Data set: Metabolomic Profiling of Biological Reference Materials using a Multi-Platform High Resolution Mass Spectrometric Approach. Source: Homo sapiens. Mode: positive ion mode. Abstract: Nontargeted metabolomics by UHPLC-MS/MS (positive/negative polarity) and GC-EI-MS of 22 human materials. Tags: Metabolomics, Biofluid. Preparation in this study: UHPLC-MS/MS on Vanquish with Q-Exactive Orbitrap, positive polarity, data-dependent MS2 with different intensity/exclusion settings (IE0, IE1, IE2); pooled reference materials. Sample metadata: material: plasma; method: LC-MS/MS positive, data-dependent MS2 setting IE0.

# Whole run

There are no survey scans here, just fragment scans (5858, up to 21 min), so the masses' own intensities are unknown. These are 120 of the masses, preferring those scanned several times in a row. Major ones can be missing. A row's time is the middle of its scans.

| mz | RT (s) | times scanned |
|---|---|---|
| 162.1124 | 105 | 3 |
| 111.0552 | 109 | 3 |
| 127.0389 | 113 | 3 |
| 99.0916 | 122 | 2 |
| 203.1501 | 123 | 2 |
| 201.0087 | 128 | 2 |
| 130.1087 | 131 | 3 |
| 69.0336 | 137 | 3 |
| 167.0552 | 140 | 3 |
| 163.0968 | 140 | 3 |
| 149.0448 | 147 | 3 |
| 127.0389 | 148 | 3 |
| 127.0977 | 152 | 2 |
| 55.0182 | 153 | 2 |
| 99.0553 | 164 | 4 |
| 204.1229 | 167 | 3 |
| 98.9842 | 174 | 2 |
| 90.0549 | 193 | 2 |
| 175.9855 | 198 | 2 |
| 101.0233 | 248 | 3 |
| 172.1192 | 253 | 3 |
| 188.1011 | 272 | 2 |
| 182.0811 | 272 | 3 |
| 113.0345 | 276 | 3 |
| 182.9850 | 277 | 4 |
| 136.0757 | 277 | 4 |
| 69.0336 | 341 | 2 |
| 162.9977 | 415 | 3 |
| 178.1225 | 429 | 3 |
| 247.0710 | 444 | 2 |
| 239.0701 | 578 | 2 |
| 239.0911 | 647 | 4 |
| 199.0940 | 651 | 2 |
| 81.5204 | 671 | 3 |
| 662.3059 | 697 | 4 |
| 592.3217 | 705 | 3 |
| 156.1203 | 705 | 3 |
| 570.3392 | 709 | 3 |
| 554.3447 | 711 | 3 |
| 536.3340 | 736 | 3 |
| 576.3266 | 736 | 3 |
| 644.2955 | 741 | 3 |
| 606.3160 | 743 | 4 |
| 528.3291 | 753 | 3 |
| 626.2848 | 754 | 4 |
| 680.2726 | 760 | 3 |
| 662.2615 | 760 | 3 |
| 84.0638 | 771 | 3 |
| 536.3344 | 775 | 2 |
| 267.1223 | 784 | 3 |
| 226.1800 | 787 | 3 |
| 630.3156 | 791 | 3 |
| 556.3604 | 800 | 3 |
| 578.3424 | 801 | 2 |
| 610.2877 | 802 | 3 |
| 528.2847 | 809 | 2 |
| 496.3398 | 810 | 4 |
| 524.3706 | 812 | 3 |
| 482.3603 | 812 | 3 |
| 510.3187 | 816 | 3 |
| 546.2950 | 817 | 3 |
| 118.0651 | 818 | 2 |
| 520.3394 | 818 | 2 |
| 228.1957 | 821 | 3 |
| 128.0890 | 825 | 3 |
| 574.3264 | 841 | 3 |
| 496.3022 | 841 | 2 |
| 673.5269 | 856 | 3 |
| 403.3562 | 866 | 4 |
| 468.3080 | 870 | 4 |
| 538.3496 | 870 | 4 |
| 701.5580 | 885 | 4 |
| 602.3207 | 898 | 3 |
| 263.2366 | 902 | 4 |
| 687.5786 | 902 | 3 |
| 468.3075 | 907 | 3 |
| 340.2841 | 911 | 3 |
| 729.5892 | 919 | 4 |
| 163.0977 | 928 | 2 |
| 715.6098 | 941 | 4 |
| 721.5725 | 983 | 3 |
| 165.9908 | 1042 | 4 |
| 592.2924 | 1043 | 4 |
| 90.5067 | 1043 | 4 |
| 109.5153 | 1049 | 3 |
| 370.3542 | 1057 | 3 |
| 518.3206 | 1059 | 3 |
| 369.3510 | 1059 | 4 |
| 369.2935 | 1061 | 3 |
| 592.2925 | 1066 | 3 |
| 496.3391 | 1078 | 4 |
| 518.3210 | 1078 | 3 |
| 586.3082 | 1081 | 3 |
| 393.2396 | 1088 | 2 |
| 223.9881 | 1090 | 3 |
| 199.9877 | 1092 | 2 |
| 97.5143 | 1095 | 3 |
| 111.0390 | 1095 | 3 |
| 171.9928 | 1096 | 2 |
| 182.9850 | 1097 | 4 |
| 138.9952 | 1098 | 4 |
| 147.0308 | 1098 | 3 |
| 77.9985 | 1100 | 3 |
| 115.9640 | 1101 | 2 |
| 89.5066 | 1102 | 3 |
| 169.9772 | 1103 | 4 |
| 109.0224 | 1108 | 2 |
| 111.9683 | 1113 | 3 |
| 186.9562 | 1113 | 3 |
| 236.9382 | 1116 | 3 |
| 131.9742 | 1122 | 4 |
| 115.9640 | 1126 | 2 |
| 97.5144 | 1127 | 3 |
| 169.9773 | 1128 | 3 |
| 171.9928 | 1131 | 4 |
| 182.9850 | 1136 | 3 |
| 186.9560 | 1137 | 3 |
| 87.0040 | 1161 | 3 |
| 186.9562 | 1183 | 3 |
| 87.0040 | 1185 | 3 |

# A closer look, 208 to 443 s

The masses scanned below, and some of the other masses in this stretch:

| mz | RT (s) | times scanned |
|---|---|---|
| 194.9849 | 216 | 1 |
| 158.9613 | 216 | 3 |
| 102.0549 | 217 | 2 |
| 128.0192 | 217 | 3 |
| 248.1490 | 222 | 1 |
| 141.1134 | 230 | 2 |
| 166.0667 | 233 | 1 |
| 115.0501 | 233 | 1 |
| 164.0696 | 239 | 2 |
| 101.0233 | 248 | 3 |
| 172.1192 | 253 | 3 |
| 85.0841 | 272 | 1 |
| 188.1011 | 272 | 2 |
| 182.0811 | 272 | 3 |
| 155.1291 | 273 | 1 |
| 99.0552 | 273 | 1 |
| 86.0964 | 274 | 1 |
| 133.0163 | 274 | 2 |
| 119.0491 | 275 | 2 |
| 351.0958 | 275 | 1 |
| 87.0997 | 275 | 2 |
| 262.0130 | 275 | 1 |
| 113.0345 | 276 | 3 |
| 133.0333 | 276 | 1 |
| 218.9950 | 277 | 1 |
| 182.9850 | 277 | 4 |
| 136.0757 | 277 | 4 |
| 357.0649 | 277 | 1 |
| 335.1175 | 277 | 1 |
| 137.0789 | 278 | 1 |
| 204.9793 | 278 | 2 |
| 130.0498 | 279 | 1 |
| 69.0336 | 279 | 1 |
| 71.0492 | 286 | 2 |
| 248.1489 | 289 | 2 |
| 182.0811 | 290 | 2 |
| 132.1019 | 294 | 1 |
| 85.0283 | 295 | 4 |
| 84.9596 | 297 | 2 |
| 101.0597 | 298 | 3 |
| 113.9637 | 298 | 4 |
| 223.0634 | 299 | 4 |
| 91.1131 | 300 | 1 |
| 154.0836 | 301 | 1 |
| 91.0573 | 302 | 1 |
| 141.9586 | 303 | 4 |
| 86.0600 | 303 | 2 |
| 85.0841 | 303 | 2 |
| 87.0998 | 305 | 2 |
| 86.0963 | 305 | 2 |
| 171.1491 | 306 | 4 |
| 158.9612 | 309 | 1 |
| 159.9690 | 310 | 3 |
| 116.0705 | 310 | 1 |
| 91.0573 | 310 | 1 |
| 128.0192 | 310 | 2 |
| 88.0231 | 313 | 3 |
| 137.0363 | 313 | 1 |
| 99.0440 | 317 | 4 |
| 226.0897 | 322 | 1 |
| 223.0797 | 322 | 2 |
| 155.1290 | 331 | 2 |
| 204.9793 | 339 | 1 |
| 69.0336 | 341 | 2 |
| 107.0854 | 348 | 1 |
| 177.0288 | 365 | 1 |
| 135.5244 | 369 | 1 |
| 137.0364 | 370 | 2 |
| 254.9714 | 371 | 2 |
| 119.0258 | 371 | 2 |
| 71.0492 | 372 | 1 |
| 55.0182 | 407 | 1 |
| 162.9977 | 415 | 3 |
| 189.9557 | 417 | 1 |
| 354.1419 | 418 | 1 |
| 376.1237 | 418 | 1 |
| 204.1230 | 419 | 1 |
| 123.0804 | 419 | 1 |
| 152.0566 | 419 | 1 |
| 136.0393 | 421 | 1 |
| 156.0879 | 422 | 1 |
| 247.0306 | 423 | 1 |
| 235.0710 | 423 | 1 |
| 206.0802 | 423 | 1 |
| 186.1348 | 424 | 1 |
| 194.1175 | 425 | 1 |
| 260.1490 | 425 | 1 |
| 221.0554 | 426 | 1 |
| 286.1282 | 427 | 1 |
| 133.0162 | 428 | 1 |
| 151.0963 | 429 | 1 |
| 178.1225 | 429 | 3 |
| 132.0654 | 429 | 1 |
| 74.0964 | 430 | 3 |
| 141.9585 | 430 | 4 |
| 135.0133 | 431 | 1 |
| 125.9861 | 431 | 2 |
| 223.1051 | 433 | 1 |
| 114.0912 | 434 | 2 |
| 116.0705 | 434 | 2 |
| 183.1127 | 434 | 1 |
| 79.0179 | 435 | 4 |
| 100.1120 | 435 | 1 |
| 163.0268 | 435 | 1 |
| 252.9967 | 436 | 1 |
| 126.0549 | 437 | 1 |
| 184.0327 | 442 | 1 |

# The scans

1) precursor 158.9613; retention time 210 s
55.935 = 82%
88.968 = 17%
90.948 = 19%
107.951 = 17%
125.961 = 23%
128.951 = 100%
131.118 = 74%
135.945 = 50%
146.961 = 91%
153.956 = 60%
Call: Likely salt cluster ion. (p = 0.80)

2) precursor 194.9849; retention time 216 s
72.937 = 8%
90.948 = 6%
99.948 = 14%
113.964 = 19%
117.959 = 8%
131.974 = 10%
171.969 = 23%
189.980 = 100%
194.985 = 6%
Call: Likely inorganic or metal-containing ion. (p = 0.80)

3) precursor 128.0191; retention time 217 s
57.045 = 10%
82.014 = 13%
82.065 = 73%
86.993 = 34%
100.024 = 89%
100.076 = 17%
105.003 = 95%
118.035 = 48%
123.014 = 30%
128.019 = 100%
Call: Reads as magnesium adduct ion (MgC3H6NO3+). (p = 0.87)

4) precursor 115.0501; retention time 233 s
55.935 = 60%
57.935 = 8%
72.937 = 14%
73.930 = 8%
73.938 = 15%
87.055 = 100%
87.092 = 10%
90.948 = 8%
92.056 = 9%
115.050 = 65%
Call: C4H7N2O2+; most likely C4H6N2O2 as [M+H]+. No structure assigned. (p = 0.97).
Structure candidates for C4H6N2O2 [M+H]+, most likely first:
- 0.07 2,5-Diketopiperazine, OC1=NCC(O)=NC1
- 0.07 Dioxy-creatinine, CN1CC(O)=NC1=O
- 0.86 not listed
Annotated peaks:
- 115.050: precursor
- 87.055: C3H7N2O+

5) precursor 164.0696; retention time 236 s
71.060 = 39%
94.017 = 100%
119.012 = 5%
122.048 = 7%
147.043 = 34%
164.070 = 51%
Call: C4H11ClN5+; most likely C4H10ClN5 as [M+H]+. No structure assigned. (p = 0.99). Likely class: Organonitrogen compounds.
Annotated peaks:
- 164.070: precursor
- 147.043: C4H8ClN4+
- 122.048: C3H9ClN3+
- 71.060: C3H7N2+

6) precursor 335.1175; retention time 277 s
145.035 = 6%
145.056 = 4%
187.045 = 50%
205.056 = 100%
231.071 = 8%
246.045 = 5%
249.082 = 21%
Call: Tentative formulas, best first: C15H19N4O3S+ 0.29.

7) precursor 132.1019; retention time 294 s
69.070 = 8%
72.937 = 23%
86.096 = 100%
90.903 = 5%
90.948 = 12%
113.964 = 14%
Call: C6H14NO2+; most likely C6H13NO2 as [M+H]+. No structure assigned. (p = 0.98). Likely class: Carboxylic acids and derivatives.
Structure candidates for C6H13NO2 [M+H]+, most likely first:
- 0.14 Leucine, CC(C)CC(N)C(=O)O
- 0.12 Isoleucine, CCC(C)C(N)C(=O)O
- 0.05 Norleucine, CCCCC(N)C(=O)O
- 0.69 not listed
Annotated peaks:
- 86.096: C5H12N+
- 69.070: C5H9+

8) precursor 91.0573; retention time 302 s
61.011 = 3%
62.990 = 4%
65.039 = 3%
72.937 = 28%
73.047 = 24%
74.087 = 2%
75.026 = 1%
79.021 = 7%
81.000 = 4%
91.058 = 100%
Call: Mass differences fit H2O to 73.047.

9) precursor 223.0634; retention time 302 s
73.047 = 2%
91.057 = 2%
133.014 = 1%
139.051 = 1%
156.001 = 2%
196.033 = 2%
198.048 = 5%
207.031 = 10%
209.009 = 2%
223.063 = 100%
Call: Likely siloxane background ion. (p = 0.95)

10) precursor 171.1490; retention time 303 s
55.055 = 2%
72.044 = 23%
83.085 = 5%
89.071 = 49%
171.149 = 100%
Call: C9H19N2O+; most likely C9H18N2O as [M+H]+. No structure assigned. (p = 0.90).
Structure candidates for C9H18N2O [M+H]+, most likely first:
- 0.28 3-Cyclohexyl-1,1-dimethylurea, CN(C)C(=O)NC1CCCCC1
- 0.72 not listed
Annotated peaks:
- 171.149: precursor
- 89.071: C3H9N2O+
- 83.085: C6H11+
- 72.044: C3H6NO+
- 55.055: C4H7+

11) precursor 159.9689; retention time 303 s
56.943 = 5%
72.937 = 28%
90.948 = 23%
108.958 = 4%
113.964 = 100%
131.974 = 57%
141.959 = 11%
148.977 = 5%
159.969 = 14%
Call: Likely inorganic or metal-containing ion. (p = 0.80)

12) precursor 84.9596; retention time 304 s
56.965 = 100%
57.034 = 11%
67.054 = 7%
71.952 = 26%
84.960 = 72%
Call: Mass differences fit CO to 56.965.

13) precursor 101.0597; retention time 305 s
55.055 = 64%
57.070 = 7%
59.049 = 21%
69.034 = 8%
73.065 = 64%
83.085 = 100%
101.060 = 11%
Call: C5H9O2+; most likely C5H8O2 as [M+H]+. No structure assigned. (p = 0.99).
Structure candidates for C5H8O2 [M+H]+, most likely first:
- 0.26 Methyl methacrylate, C=C(C)C(=O)OC
- 0.05 Tiglic acid, CC=C(C)C(=O)O
- 0.69 not listed
Annotated peaks:
- 101.060: precursor
- 73.065: C4H9O+
- 69.034: C4H5O+
- 59.049: C3H7O+
- 57.070: C4H9+
- 55.055: C4H7+

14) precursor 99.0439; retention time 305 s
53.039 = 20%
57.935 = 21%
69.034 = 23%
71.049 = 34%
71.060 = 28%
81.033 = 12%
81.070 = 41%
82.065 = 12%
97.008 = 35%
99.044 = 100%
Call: Composition C5H7O2+; not identified further.

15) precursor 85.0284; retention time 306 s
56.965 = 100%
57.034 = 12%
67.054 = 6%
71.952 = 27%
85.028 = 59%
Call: C4H5O2+; most likely C4H4O2 as [M+H]+. No structure assigned.

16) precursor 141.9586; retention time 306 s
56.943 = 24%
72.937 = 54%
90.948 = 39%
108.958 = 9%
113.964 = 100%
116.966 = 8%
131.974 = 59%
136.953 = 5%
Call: Likely inorganic or metal-containing ion. (p = 0.80)

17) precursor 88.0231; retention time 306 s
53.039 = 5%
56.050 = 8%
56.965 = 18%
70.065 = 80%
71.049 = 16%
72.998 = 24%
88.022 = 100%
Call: By mass alone: 56.050 C3H6N+.

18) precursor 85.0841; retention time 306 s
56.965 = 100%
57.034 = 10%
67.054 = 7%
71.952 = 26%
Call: Composition C5H10N+; not identified further. The selected precursor is its M+1 isotope peak.

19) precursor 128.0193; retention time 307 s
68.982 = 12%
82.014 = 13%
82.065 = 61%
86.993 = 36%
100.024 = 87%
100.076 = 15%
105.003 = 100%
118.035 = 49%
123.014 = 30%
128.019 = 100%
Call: Reads as magnesium adduct ion (MgC3H6NO3+). (p = 0.67)

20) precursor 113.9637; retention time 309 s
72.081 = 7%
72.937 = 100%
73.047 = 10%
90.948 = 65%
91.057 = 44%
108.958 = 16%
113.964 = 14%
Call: Reads as iron adduct ion (FeC2H4NO+). (p = 0.97)

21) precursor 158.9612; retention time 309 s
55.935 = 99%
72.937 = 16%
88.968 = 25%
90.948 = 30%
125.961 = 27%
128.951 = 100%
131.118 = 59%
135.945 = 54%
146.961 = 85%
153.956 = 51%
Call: Likely inorganic or metal-containing ion. (p = 0.80)

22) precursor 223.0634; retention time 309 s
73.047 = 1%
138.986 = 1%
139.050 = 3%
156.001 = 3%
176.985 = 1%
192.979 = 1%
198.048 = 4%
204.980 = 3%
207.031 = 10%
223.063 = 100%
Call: Likely siloxane background ion. (p = 0.95)

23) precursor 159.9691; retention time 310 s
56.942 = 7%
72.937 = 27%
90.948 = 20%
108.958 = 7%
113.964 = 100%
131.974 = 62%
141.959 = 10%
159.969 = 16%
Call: Likely inorganic or metal-containing ion. (p = 0.80)

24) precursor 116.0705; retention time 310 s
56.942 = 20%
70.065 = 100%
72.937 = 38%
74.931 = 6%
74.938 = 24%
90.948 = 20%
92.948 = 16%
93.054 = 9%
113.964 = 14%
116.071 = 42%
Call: [M+H]+ of C5H9NO2, probably Proline, O=C(O)C1CCCN1.

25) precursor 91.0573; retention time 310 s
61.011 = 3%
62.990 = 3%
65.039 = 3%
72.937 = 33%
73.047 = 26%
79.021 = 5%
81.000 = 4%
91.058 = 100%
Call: Mass differences fit H2O to 73.047.

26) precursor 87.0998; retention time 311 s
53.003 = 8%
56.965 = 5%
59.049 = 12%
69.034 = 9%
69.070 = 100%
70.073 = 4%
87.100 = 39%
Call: Composition C5H12N+; not identified further. The selected precursor is its M+1 isotope peak. (p = 0.95)

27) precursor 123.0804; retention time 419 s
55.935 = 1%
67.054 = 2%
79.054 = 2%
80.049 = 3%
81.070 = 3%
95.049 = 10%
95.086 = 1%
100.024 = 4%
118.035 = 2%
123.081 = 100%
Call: Composition C8H11O+; not identified further. (p = 0.99).
Structure candidates for C8H10O [M+H]+, most likely first:
- 0.17 5-methylbicyclo[3.2.0]hept-3-en-2-one, CC12C=CC(=O)C1CC2
- 0.13 4-Ethylphenol, CCc1ccc(O)cc1
- 0.07 2-oxabicyclo[3.2.2]nona-3,6-diene, C1=CC2C=CC(CC2)O1
- 0.63 not listed
Annotated peaks:
- 123.081: precursor
- 95.086: C7H11+
- 95.049: C6H7O+
- 81.070: C6H9+
- 79.054: C6H7+
- 67.054: C5H7+

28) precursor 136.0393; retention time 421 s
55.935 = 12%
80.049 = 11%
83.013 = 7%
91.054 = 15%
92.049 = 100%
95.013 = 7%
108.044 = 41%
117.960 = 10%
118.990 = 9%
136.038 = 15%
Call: Composition C7H6NO2+; not identified further. (p = 0.99).
Structure candidates for C7H5NO2 [M+H]+, most likely first:
- 0.13 1H-pyrano[3,2-b]pyrrol-5-one, O=c1ccc2[nH]ccc2o1
- 0.07 2H-pyrano[3,4-c]pyrrol-4-one, O=c1occc2c[nH]cc12
- 0.06 O=c1ccc2c[nH]cc2o1 (in silico)
- 0.05 1H-pyrano[4,3-b]pyrrol-4-one, O=c1occc2[nH]ccc12
- 0.69 not listed
Annotated peaks:
- 136.038: precursor
- 108.044: C6H6NO+
- 95.013: C5H3O2+
- 92.049: C6H6N+
- 83.013: C4H3O2+
- 80.049: C5H6N+

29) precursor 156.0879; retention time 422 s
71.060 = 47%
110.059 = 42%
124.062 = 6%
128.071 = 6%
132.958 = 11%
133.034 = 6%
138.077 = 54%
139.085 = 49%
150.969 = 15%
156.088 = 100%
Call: C5H10N5O+; most likely C5H9N5O as [M+H]+. No structure assigned. (p = 0.95).
Annotated peaks:
- 156.088: precursor
- 139.085: C5H9N5+•
- 138.077: C5H8N5+
- 110.059: C4H6N4+•
- 71.060: C3H7N2+

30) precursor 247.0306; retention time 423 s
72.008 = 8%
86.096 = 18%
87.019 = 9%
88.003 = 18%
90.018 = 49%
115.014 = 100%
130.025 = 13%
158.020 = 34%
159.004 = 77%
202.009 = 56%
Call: C6H7N4O7+ fits the precursor's mass; [M+H]+ of C6H6N4O7. Structure not assigned.
Annotated peaks:
- 202.009: C5H4N3O6+
- 159.004: C4H3N2O5+
- 158.020: C4H4N3O4+
- 130.025: C3H4N3O3+
- 115.014: C3H3N2O3+
- 90.018: C2H4NO3+
- 88.003: C2H2NO3+
- 87.019: C2H3N2O2+
- 72.008: C2H2NO2+

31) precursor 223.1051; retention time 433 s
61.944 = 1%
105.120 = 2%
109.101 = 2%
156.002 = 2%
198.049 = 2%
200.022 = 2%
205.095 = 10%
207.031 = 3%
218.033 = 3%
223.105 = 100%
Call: Tentative composition C9H16N2NaO3+.

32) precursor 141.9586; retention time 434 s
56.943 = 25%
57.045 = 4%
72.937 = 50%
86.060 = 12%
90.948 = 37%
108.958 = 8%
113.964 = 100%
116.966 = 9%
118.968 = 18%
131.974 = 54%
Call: Likely inorganic or metal-containing ion. (p = 0.80)

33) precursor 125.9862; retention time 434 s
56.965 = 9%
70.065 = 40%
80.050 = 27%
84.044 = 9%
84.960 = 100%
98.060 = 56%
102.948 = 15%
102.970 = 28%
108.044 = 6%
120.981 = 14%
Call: No confident match or formula.

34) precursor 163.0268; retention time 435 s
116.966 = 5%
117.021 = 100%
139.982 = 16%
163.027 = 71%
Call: Mass differences fit CH2O2 to 117.021. Tentative formulas, best first: C5H8ClN2O2+ 0.42.

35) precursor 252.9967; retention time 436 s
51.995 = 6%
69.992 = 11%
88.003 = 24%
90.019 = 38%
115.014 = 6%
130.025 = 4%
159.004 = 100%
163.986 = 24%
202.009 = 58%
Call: Tentative formulas, best first: C5H6ClN4O6+ 0.12.

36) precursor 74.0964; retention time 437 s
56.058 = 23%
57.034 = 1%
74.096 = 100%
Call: Composition C4H12N+; not identified further.

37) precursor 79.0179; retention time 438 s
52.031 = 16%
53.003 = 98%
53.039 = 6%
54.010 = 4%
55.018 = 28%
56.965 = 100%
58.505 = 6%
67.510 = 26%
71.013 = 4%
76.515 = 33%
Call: Tentative composition C5H3O+. Possibly formed in the source.

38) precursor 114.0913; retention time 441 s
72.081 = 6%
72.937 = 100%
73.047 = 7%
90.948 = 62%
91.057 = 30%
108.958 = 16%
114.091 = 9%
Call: Composition C6H12NO+; not identified further. Another ion of the same compound would help confirm this. Much of the strong signal is not assigned to this ion.

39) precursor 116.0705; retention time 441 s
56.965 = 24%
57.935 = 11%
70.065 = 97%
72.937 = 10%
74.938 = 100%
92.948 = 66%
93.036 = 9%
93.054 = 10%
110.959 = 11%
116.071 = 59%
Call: Composition C5H10NO2+; not identified further. Much of the strong signal is not assigned to this ion.

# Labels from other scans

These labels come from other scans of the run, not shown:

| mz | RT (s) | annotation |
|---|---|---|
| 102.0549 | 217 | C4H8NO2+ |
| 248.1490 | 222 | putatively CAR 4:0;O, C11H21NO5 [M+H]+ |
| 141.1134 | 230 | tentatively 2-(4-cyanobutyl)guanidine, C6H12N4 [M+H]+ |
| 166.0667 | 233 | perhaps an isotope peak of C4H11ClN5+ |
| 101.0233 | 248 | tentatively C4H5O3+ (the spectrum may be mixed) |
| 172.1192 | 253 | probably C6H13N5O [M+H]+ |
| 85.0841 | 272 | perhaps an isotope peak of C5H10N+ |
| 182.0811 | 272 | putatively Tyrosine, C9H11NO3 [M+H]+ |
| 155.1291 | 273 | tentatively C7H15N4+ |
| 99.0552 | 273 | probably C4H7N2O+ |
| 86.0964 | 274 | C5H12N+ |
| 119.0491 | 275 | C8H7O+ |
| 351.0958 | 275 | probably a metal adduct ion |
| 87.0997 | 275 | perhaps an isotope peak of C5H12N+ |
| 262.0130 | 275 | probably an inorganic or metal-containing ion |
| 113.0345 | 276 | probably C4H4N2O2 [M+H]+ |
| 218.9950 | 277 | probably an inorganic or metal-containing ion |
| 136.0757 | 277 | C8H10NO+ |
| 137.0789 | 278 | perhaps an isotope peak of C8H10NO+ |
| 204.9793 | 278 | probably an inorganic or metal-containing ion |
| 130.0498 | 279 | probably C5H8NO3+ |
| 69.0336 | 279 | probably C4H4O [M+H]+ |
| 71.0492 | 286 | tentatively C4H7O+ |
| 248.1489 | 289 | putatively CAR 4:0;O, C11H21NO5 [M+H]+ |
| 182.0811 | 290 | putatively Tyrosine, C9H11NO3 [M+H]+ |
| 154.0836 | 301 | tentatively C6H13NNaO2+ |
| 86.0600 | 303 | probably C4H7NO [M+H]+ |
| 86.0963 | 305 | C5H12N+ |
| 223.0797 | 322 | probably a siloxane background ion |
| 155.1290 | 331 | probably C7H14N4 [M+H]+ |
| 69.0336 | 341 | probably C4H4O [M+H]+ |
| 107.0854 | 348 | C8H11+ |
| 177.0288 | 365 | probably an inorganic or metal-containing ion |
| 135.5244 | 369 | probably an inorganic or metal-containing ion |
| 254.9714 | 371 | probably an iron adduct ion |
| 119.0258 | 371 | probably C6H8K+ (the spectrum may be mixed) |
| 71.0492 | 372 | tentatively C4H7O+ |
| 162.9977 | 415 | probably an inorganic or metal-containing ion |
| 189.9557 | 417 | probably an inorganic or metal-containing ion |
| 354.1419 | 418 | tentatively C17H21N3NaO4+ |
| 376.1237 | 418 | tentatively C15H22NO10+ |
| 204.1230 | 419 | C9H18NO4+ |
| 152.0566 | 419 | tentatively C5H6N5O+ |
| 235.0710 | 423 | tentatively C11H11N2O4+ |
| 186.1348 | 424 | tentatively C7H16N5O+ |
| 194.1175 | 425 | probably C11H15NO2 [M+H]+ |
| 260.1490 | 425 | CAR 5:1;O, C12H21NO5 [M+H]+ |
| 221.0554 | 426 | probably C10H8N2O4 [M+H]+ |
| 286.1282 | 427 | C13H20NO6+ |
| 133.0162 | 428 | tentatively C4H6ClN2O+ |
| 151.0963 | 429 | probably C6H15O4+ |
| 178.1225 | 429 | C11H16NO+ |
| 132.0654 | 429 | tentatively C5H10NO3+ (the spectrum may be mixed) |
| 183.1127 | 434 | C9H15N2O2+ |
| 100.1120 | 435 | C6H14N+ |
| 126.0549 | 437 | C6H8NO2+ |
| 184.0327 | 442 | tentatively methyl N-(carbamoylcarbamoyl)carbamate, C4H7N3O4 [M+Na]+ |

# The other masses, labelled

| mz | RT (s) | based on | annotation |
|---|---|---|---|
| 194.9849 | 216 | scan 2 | probably an inorganic or metal-containing ion |
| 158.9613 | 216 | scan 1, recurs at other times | probably a salt cluster ion (perhaps background, or a peak's tail) |
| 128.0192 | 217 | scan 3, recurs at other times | probably a magnesium adduct ion (perhaps background, or a peak's tail) |
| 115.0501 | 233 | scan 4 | probably C4H6N2O2 [M+H]+ |
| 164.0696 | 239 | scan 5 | probably C4H10ClN5 [M+H]+ |
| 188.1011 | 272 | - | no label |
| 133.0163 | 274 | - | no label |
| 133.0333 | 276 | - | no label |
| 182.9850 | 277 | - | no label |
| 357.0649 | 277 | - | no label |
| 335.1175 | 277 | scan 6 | no label |
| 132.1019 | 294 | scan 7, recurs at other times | probably C6H13NO2 [M+H]+ (perhaps background, or a peak's tail) |
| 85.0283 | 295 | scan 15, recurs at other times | probably C4H4O2 [M+H]+ (perhaps background, or a peak's tail) |
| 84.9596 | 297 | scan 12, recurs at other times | no label (perhaps background, or a peak's tail) |
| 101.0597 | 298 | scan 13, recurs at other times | probably C5H8O2 [M+H]+ (perhaps background, or a peak's tail) |
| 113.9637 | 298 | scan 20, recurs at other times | probably an iron adduct ion (perhaps background, or a peak's tail) |
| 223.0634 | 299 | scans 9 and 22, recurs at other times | probably a siloxane background ion (perhaps background, or a peak's tail) |
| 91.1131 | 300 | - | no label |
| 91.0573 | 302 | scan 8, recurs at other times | no label (perhaps background, or a peak's tail) |
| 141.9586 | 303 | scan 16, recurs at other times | probably an inorganic or metal-containing ion (perhaps background, or a peak's tail) |
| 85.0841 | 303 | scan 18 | perhaps an isotope peak of C5H10N+ |
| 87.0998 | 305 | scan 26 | perhaps an isotope peak of C5H12N+ |
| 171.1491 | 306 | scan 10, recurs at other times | probably C9H18N2O [M+H]+ (perhaps background, or a peak's tail) |
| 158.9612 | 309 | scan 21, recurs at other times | probably an inorganic or metal-containing ion (perhaps background, or a peak's tail) |
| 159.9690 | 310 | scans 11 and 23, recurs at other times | probably an inorganic or metal-containing ion (perhaps background, or a peak's tail) |
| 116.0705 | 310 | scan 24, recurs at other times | likely Proline, C5H9NO2 [M+H]+ (perhaps background, or a peak's tail) |
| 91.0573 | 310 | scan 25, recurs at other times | no label (perhaps background, or a peak's tail) |
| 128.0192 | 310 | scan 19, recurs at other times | probably a magnesium adduct ion (perhaps background, or a peak's tail) |
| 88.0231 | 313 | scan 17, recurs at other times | no label (perhaps background, or a peak's tail) |
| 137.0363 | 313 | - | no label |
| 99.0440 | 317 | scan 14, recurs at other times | probably C5H7O2+ (perhaps background, or a peak's tail) |
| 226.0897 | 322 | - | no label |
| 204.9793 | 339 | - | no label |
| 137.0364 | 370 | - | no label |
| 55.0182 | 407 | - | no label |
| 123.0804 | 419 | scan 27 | C8H11O+ |
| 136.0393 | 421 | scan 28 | C7H6NO2+ |
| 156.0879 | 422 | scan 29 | probably C5H9N5O [M+H]+ |
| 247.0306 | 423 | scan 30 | probably C6H6N4O7 [M+H]+ |
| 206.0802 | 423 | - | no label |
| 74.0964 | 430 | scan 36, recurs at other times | probably C4H12N+ (perhaps background, or a peak's tail) |
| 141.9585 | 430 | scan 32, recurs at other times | probably an inorganic or metal-containing ion (perhaps background, or a peak's tail) |
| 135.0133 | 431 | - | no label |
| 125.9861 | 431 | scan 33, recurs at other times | no label (perhaps background, or a peak's tail) |
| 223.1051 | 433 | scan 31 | tentatively C9H16N2NaO3+ |
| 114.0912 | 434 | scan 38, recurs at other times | probably C6H12NO+ (the spectrum may be mixed) (perhaps background, or a peak's tail) |
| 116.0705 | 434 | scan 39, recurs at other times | probably C5H10NO2+ (the spectrum may be mixed) (perhaps background, or a peak's tail) |
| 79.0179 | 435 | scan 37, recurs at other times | tentatively C5H3O+ (perhaps background, or a peak's tail) |
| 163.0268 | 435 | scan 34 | no label |
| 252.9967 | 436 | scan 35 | no label |